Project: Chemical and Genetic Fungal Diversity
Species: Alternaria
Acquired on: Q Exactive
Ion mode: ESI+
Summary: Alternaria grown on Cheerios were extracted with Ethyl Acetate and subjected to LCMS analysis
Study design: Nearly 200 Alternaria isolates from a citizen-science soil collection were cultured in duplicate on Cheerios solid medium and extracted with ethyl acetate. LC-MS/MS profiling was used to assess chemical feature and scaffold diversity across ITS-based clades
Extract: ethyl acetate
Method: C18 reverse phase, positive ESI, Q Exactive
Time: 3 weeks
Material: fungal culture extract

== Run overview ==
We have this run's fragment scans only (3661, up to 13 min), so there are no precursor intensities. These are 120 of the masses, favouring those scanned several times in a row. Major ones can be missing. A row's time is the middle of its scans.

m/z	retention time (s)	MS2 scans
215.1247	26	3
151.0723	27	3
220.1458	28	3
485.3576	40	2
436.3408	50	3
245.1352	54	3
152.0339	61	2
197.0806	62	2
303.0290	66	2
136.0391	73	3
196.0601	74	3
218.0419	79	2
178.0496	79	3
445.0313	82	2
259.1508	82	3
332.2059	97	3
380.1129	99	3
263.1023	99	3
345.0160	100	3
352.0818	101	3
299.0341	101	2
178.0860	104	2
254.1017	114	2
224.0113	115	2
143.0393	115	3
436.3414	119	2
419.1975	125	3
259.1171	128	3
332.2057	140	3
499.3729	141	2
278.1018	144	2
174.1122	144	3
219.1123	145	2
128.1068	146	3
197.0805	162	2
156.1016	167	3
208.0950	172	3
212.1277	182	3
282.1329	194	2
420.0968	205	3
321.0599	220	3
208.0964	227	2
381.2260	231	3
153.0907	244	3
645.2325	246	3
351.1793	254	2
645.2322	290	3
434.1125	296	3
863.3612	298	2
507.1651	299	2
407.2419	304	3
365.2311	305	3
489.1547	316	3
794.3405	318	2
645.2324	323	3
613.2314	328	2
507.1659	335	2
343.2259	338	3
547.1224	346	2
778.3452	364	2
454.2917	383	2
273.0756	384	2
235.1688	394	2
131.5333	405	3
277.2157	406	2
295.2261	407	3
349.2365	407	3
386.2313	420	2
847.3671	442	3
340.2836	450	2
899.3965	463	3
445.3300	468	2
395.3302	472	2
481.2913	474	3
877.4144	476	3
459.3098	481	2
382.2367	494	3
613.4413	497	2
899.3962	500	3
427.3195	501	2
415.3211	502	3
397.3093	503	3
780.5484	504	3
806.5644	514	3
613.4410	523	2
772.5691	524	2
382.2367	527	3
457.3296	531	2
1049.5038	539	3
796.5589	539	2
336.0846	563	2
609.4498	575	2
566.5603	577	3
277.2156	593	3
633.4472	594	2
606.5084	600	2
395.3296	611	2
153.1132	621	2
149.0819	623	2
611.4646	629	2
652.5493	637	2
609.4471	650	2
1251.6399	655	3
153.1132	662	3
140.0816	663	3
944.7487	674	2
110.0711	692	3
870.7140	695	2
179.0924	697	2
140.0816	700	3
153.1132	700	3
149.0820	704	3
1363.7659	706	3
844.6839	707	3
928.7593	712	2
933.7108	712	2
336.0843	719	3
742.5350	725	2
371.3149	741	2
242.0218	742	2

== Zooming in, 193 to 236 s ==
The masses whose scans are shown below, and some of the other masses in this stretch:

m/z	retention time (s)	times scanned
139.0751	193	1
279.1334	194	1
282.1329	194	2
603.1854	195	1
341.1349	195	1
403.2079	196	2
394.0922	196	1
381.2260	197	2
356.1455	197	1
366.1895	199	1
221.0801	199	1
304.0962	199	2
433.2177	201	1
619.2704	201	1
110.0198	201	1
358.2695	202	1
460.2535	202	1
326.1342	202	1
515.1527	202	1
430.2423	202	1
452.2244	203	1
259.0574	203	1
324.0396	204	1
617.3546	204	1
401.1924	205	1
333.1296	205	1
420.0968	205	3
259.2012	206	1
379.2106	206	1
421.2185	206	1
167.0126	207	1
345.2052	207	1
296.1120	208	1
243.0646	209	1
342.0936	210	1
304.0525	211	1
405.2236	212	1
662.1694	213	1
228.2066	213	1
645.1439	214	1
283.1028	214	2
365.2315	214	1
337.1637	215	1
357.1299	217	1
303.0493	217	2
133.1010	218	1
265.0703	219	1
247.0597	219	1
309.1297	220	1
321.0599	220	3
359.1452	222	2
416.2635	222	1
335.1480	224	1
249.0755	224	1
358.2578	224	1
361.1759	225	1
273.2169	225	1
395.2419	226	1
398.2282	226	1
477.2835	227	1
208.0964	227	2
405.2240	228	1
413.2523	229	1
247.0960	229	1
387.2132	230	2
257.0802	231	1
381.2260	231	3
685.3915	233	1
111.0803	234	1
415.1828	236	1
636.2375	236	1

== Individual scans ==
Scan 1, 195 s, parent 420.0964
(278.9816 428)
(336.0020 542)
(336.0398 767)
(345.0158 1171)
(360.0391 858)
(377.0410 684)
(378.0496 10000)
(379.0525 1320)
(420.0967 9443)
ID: Probably not a sample metabolite as such: iron adduct ion, FeC18H24N2O6+.

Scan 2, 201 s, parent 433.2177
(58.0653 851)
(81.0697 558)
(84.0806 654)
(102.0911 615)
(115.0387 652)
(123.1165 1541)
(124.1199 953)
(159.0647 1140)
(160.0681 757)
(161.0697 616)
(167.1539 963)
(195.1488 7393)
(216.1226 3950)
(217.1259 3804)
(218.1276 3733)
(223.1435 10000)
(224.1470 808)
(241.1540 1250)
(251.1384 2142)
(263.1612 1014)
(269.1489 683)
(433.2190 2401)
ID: Best ion formula, uncertain: C22H34NaO7+. A better scan would help confirm this.

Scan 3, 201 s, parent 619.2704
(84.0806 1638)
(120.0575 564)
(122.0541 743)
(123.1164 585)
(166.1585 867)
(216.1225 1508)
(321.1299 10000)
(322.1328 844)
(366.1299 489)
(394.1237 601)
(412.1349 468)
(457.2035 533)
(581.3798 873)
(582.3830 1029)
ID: Small ions: 166.1585 C11H20N+, 123.1164 C9H15+, 84.0806 C5H10N+. Formula: undetermined. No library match.

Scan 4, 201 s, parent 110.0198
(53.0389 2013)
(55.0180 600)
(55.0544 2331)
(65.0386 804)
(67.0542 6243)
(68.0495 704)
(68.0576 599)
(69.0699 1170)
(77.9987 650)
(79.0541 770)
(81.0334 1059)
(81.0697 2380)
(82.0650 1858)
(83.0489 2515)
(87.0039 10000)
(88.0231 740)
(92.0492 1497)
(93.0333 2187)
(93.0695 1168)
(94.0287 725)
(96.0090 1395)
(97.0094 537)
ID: Small ions: 65.0386 C5H5+, 55.0180 C3H3O+. Formula: undetermined. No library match.

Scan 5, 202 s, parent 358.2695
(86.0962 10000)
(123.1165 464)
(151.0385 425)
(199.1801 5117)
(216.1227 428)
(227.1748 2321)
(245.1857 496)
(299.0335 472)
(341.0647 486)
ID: Likely formula C18H35N3O4 ([M+H]+, ion C18H36N3O4+).
Peak assignments: m/z 245.1857 C12H25N2O3+ (loss of C6H11NO); m/z 227.1748 C12H23N2O2+ (loss of C6H13NO2); m/z 216.1227 C10H18NO4+ (loss of C8H18N2); m/z 199.1801 C11H23N2O+ (loss of C7H13NO3); m/z 151.0385 C8H7O3+; m/z 123.1165 C9H15+; m/z 86.0962 C5H12N+
Candidates for C18H35N3O4 [M+H]+, with the chance of each: Leu-leu-leu, CC(C)CC(N)C(=O)NC(CC(C)C)C(=O)NC(CC(C)C)C(=O)O, p=0.15; Ile-Ile-Ile, CCC(C)C(N)C(=O)NC(C(=O)NC(C(=O)O)C(C)CC)C(C)CC, p=0.04; something else, p=0.81

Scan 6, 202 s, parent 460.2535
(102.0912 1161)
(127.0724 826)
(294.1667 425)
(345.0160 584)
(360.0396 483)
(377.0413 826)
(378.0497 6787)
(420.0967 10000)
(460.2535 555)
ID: Best ion formula, uncertain: C22H38NO9+. A better scan would help confirm this. Much of the strong signal is not assigned to this ion.

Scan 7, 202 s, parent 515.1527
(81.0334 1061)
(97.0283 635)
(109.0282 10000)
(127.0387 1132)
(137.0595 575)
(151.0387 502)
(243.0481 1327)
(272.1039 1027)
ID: Small ions: 127.0387 C6H7O3+, 109.0282 C6H5O2+, 97.0283 C5H5O2+, 81.0334 C5H5O+. Formula candidates: C25H24N4NaO7+ 0.10. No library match.

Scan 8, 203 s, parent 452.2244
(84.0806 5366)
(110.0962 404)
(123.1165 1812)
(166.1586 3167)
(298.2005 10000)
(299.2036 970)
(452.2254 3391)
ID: Tentatively COC(=O)CCC(=O)OCCN1C(C)(C)CC(OC(=O)CCC(=O)OC)CC1(C)C (C21H35NO8, [M+Na]+).
Peak assignments: m/z 452.2254 C21H35NNaO8+ (precursor); m/z 298.2005 C16H28NO4+ (loss of C5H7NaO4); m/z 166.1586 C11H20N+; m/z 123.1165 C9H15+; m/z 110.0962 C7H12N+; m/z 84.0806 C5H10N+
Candidates for C21H35NO8 [M+Na]+, with the chance of each: COC(=O)CCC(=O)OCCN1C(C)(C)CC(OC(=O)CCC(=O)OC)CC1(C)C, p=0.52; something else, p=0.48

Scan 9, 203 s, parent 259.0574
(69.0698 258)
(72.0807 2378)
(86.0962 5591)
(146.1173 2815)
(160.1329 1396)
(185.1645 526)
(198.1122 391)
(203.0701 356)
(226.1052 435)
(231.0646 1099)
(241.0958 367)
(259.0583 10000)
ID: Small ions: 72.0807 C4H10N+. Formula: undetermined. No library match.

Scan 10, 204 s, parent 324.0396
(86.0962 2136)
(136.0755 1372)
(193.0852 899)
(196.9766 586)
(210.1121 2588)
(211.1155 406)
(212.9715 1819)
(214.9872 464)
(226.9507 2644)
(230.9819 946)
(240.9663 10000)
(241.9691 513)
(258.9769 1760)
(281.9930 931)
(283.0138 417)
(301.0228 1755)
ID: Small ions: 136.0755 C8H10NO+, 86.0962 C5H12N+. Formula candidates: C12H16Cl2NO5+ 0.19. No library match.

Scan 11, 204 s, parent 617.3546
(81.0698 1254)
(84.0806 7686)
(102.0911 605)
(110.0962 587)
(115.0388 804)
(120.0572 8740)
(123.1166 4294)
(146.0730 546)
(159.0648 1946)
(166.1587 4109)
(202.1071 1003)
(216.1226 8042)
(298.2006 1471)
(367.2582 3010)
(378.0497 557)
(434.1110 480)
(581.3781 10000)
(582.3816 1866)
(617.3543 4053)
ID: Mass differences fit HCl to 581.3781. Small ions: 166.1587 C11H20N+, 159.0648 C7H11O4+, 123.1166 C9H15+, 115.0388 C5H7O3+, 110.0962 C7H12N+, 102.0911 C5H12NO+, 84.0806 C5H10N+, 81.0698 C6H9+. Formula: undetermined. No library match.

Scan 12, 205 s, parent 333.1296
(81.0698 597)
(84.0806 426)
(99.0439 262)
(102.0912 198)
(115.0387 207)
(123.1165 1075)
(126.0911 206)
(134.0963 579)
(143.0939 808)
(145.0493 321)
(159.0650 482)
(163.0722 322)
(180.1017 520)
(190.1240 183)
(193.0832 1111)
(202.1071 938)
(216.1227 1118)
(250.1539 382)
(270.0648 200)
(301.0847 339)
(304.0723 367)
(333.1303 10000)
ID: Small ions: 159.0650 C7H11O4+, 145.0493 C6H9O4+, 126.0911 C7H12NO+, 123.1165 C9H15+, 115.0387 C5H7O3+, 102.0912 C5H12NO+, 99.0439 C5H7O2+, 84.0806 C5H10N+, 81.0698 C6H9+. Formula: undetermined. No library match.

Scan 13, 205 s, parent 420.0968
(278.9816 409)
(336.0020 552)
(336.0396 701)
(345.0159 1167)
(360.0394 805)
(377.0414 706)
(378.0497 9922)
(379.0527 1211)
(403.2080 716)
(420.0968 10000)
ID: Probably not a sample metabolite as such: iron adduct ion, FeC18H24N2O6+.

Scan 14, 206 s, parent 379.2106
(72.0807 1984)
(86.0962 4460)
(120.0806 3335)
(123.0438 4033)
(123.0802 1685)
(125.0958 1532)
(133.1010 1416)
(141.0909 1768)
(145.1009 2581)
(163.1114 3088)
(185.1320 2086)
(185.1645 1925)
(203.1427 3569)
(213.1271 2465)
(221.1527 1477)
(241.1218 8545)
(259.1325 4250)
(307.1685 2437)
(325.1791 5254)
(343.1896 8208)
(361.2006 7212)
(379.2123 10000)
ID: Mass differences fit H2O to 361.2006, 2 H2O to 343.1896, 3 H2O to 325.1791. Small ions: 163.1114 C11H15O+, 145.1009 C11H13+, 141.0909 C8H13O2+, 133.1010 C10H13+, 125.0958 C8H13O+, 123.0802 C8H11O+, 123.0438 C7H7O2+, 120.0806 C8H10N+, 86.0962 C5H12N+, 72.0807 C4H10N+. Formula: undetermined. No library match.

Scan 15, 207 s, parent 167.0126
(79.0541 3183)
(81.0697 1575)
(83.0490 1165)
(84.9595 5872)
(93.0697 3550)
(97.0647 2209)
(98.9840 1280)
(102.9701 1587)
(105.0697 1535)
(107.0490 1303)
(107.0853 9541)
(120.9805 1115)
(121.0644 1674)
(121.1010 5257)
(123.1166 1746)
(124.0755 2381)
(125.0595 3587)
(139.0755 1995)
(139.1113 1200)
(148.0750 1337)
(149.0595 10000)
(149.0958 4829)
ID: Likely inorganic or metal-containing ion. A better scan would help confirm this.

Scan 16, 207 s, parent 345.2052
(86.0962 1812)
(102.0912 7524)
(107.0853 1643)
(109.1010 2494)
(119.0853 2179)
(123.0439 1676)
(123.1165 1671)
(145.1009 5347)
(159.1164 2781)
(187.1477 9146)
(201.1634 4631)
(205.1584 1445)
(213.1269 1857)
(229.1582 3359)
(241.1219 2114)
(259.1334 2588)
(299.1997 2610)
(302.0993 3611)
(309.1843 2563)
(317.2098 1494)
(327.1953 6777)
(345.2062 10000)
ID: Mass differences fit H2O to 327.1953, CO to 317.2098, 2 H2O to 309.1843, CH2O2 to 299.1997. Small ions: 159.1164 C12H15+, 145.1009 C11H13+, 123.1165 C9H15+, 123.0439 C7H7O2+, 119.0853 C9H11+, 109.1010 C8H13+, 107.0853 C8H11+, 102.0912 C5H12NO+, 86.0962 C5H12N+. Formula: undetermined. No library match.

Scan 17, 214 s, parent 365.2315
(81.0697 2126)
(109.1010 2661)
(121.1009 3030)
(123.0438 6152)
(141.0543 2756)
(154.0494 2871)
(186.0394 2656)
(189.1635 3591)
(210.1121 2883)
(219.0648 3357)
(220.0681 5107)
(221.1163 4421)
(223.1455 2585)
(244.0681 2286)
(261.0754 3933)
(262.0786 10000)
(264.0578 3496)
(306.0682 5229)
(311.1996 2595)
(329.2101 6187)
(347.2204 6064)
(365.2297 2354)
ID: Likely formula C21H32O5 ([M+H]+, ion C21H33O5+).
Peak assignments: m/z 365.2297 C21H33O5+ (precursor); m/z 347.2204 C21H31O4+ (loss of H2O); m/z 329.2101 C21H29O3+ (loss of 2 H2O); m/z 311.1996 C21H27O2+ (loss of 3 H2O); m/z 221.1163 C13H17O3+ (loss of C8H16O2); m/z 189.1635 C14H21+ (loss of C7H12O5); m/z 141.0543 C7H9O3+; m/z 123.0438 C7H7O2+; m/z 121.1009 C9H13+; m/z 109.1010 C8H13+; m/z 81.0697 C6H9+

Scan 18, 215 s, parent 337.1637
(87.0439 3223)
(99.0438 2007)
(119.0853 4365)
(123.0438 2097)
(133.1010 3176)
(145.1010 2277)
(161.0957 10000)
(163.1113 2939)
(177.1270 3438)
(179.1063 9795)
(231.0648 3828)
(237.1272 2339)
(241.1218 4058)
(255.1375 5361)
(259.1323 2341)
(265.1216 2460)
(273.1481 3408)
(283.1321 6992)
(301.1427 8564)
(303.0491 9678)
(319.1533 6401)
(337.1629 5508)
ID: Likely formula C18H24O6 ([M+H]+, ion C18H25O6+).
Peak assignments: m/z 337.1629 C18H25O6+ (precursor); m/z 319.1533 C18H23O5+ (loss of H2O); m/z 301.1427 C18H21O4+ (loss of 2 H2O); m/z 283.1321 C18H19O3+ (loss of 3 H2O); m/z 273.1481 C17H21O3+ (loss of CH2O2 + H2O); m/z 265.1216 C18H17O2+; m/z 259.1323 C16H19O3+ (loss of C2H6O3); m/z 255.1375 C17H19O2+; m/z 241.1218 C16H17O2+; m/z 237.1272 C17H17O+; m/z 179.1063 C11H15O2+ (loss of C7H10O4); m/z 177.1270 C12H17O+ (loss of C6H8O5); m/z 163.1113 C11H15O+ (loss of C7H10O5); m/z 161.0957 C11H13O+ (loss of C7H12O5); m/z 145.1010 C11H13+ (loss of C7H12O6); m/z 133.1010 C10H13+; m/z 123.0438 C7H7O2+; m/z 119.0853 C9H11+; m/z 99.0438 C5H7O2+; m/z 87.0439 C4H7O2+

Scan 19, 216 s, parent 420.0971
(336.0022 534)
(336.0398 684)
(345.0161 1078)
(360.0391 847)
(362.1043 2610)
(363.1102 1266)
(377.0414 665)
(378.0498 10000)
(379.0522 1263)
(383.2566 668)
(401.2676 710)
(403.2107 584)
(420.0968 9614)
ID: Probably not a sample metabolite as such: iron adduct ion, FeC18H24N2O6+.

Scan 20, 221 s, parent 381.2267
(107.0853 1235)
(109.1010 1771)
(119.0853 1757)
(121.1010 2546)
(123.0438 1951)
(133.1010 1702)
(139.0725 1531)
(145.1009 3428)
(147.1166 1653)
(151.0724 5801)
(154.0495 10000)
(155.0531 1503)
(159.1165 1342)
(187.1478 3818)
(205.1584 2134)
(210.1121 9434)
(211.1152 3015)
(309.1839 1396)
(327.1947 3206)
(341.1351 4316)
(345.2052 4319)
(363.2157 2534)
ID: Likely formula C21H32O6 ([M+H]+, ion C21H33O6+). Much of the strong signal is not assigned to this ion.

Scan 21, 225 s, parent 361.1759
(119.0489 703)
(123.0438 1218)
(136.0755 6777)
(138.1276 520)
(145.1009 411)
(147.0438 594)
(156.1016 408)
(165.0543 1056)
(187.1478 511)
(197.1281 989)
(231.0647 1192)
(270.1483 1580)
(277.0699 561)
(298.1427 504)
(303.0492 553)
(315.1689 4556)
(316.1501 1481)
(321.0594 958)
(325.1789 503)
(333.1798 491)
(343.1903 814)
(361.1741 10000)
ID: Best ion formula, uncertain: C19H25N2O5+.
Peak assignments: m/z 361.1741 C19H25N2O5+ (precursor); m/z 333.1798 C18H25N2O4+ (loss of CO); m/z 315.1689 C18H23N2O3+ (loss of CH2O2); m/z 298.1427 C18H20NO3+ (loss of CH5NO2); m/z 270.1483 C17H20NO2+ (loss of C2H5NO3); m/z 231.0647 C13H11O4+ (loss of C6H14N2O); m/z 197.1281 C10H17N2O2+ (loss of C9H8O3); m/z 187.1478 C14H19+ (loss of C5H6N2O5); m/z 165.0543 C9H9O3+ (loss of C10H16N2O2); m/z 156.1016 C8H14NO2+; m/z 147.0438 C9H7O2+; m/z 145.1009 C11H13+; m/z 138.1276 C9H16N+; m/z 136.0755 C8H10NO+; m/z 123.0438 C7H7O2+; m/z 119.0489 C8H7O+

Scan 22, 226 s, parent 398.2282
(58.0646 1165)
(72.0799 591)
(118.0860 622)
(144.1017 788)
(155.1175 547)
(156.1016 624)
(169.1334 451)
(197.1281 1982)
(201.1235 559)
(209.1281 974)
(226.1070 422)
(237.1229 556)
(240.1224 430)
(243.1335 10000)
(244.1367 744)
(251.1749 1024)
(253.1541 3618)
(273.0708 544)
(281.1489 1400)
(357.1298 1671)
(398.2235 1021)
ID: Best ion formula, uncertain: C19H32N3O6+. A better scan would help confirm this.
Peak assignments: m/z 398.2235 C19H32N3O6+ (precursor); m/z 281.1489 C14H21N2O4+ (loss of C5H11NO2); m/z 253.1541 C13H21N2O3+ (loss of C6H11NO3); m/z 251.1749 C14H23N2O2+ (loss of C5H9NO4); m/z 243.1335 C11H19N2O4+ (loss of C8H13NO2); m/z 240.1224 C12H18NO4+ (loss of C7H14N2O2); m/z 237.1229 C12H17N2O3+ (loss of C7H15NO3); m/z 226.1070 C11H16NO4+ (loss of C8H16N2O2); m/z 209.1281 C11H17N2O2+ (loss of C8H15NO4); m/z 201.1235 C9H17N2O3+ (loss of C10H15NO3); m/z 197.1281 C10H17N2O2+; m/z 169.1334 C9H17N2O+; m/z 156.1016 C8H14NO2+; m/z 155.1175 C8H15N2O+; m/z 144.1017 C7H14NO2+; m/z 118.0860 C5H12NO2+; m/z 72.0799 C4H10N+; m/z 58.0646 C3H8N+

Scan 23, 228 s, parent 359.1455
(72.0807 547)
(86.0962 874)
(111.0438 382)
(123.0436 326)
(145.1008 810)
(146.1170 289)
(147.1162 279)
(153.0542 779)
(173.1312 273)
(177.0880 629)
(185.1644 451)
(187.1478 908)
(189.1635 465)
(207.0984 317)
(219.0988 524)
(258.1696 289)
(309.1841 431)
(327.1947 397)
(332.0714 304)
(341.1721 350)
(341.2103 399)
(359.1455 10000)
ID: Small ions: 153.0542 C8H9O3+, 147.1162 C11H15+, 146.1170 C7H16NO2+, 145.1008 C11H13+, 123.0436 C7H7O2+, 111.0438 C6H7O2+, 86.0962 C5H12N+, 72.0807 C4H10N+. Formula: undetermined. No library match.

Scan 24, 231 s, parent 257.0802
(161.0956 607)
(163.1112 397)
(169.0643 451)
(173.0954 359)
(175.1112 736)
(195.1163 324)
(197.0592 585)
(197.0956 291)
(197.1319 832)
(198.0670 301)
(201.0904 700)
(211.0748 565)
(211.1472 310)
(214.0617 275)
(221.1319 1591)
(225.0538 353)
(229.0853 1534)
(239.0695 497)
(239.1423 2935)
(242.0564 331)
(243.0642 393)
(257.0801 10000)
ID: The ion is C15H13O4+.

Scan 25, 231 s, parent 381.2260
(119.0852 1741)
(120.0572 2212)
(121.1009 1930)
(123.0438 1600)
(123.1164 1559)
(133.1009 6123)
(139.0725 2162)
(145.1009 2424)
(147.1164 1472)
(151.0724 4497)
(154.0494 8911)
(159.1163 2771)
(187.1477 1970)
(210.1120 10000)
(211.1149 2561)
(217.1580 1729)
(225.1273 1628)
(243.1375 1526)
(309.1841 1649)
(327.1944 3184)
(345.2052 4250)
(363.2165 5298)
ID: Likely formula C21H32O6 ([M+H]+, ion C21H33O6+).
Peak assignments: m/z 363.2165 C21H31O5+ (loss of H2O); m/z 345.2052 C21H29O4+ (loss of 2 H2O); m/z 327.1944 C21H27O3+ (loss of 3 H2O); m/z 309.1841 C21H25O2+; m/z 217.1580 C15H21O+ (loss of C6H12O5); m/z 187.1477 C14H19+ (loss of C7H14O6); m/z 159.1163 C12H15+; m/z 147.1164 C11H15+; m/z 145.1009 C11H13+; m/z 133.1009 C10H13+; m/z 123.1164 C9H15+; m/z 123.0438 C7H7O2+; m/z 121.1009 C9H13+; m/z 120.0572 C8H8O+•; m/z 119.0852 C9H11+

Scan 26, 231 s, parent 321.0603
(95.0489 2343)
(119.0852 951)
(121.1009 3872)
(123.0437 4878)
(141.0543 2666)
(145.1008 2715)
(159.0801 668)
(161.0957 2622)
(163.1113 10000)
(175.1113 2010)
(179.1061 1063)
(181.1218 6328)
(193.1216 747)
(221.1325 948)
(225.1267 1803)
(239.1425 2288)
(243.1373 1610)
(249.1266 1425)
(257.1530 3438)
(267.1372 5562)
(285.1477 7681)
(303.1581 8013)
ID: The ion is C15H13O8+. A better scan would help confirm this. Much of the strong signal is not assigned to this ion.

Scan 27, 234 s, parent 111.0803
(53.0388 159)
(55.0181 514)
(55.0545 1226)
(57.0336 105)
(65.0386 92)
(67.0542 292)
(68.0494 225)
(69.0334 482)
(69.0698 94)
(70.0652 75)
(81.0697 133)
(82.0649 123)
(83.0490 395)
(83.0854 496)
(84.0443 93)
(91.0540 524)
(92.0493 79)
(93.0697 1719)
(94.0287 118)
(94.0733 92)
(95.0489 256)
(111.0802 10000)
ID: The ion is C7H11O+.
Peak assignments: m/z 111.0802 C7H11O+ (precursor); m/z 95.0489 C6H7O+ (loss of CH4); m/z 93.0697 C7H9+ (loss of H2O); m/z 83.0854 C6H11+ (loss of CO); m/z 83.0490 C5H7O+ (loss of C2H4); m/z 81.0697 C6H9+ (loss of CH2O); m/z 69.0698 C5H9+ (loss of C2H2O); m/z 69.0334 C4H5O+ (loss of C3H6); m/z 67.0542 C5H7+ (loss of C2H4O); m/z 65.0386 C5H5+ (loss of C2H6O); m/z 57.0336 C3H5O+ (loss of C4H6); m/z 55.0545 C4H7+ (loss of C3H4O); m/z 55.0181 C3H3O+ (loss of C4H8); m/z 53.0388 C4H5+ (loss of C3H6O)

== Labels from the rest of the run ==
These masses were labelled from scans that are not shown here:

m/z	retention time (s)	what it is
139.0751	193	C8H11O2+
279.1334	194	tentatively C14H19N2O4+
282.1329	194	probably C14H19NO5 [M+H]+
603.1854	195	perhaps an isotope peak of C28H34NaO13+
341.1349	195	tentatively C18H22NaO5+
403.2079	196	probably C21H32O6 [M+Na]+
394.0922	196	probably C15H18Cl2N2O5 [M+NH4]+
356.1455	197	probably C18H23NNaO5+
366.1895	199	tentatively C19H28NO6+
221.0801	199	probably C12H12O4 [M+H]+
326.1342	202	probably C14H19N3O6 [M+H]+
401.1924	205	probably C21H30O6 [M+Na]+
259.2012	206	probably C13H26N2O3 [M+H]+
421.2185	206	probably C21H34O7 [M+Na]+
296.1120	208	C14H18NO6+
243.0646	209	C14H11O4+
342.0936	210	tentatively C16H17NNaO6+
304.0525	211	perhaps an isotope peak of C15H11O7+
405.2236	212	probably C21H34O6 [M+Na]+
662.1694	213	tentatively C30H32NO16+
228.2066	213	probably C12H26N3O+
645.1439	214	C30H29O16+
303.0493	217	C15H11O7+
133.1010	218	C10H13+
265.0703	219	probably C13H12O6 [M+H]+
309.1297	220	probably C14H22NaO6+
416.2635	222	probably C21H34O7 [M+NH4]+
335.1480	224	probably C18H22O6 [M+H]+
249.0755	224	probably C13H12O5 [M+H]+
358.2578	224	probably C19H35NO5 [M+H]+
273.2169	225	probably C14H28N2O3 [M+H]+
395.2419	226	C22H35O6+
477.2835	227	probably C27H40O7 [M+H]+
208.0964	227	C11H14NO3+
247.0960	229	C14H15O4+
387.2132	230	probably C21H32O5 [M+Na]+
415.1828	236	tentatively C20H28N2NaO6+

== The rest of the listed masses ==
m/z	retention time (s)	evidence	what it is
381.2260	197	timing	probably [M+H]+ of the molecule that gives 403.2079 (C21H32O6)
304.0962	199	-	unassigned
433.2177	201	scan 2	tentatively C22H34NaO7+
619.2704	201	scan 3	unassigned
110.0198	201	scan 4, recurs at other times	unassigned (perhaps background, or a peak's tail)
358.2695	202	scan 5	probably C18H35N3O4 [M+H]+
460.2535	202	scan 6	tentatively C22H38NO9+ (the spectrum may be mixed)
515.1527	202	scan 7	unassigned
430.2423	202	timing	probably [M+H]+ of the molecule that gives 452.2244 (C21H35NO8), usually a lab contaminant
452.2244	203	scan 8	tentatively COC(=O)CCC(=O)OCCN1C(C)(C)CC(OC(=O)CCC(=O)OC)CC1(C)C, C21H35NO8 [M+Na]+, usually a lab contaminant
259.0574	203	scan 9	unassigned
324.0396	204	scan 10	unassigned
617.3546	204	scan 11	unassigned
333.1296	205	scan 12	unassigned
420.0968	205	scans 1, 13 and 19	probably an iron adduct ion
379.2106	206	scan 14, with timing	probably [M+H]+ of the molecule that gives 401.1924 (C21H30O6)
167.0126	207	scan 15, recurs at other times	probably an inorganic or metal-containing ion (perhaps background, or a peak's tail)
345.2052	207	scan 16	unassigned
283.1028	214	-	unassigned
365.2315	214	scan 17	probably C21H32O5 [M+H]+
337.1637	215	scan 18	probably C18H24O6 [M+H]+
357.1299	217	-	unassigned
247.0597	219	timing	probably [M+H-H2O]+ of the molecule that gives 265.0703 (C13H12O6)
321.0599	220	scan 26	probably C15H13O8+ (the spectrum may be mixed)
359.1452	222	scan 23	unassigned
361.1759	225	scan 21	tentatively C19H25N2O5+
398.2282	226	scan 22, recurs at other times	tentatively C19H32N3O6+ (perhaps background, or a peak's tail)
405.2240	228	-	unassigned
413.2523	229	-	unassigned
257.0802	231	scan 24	probably C15H13O4+
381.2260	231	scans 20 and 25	probably C21H32O6 [M+H]+ (the spectrum may be mixed)
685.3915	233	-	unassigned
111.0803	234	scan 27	C7H11O+
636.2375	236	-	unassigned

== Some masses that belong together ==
- At 196 s, 2 masses probably come from one molecule, C21H32O6: 403.2079 [M+Na]+ and 381.2260 [M+H]+.
- At 203 s, 2 masses probably come from one molecule, tentatively COC(=O)CCC(=O)OCCN1C(C)(C)CC(OC(=O)CCC(=O)OC)CC1(C)C (C21H35NO8), usually a lab contaminant: 452.2244 [M+Na]+ and 430.2423 [M+H]+.
- At 205 s, 2 masses probably come from one molecule, C21H30O6: 401.1924 [M+Na]+ and 379.2106 [M+H]+.
- At 219 s, 2 masses probably come from one molecule, C13H12O6: 265.0703 [M+H]+ and 247.0597 [M+H-H2O]+.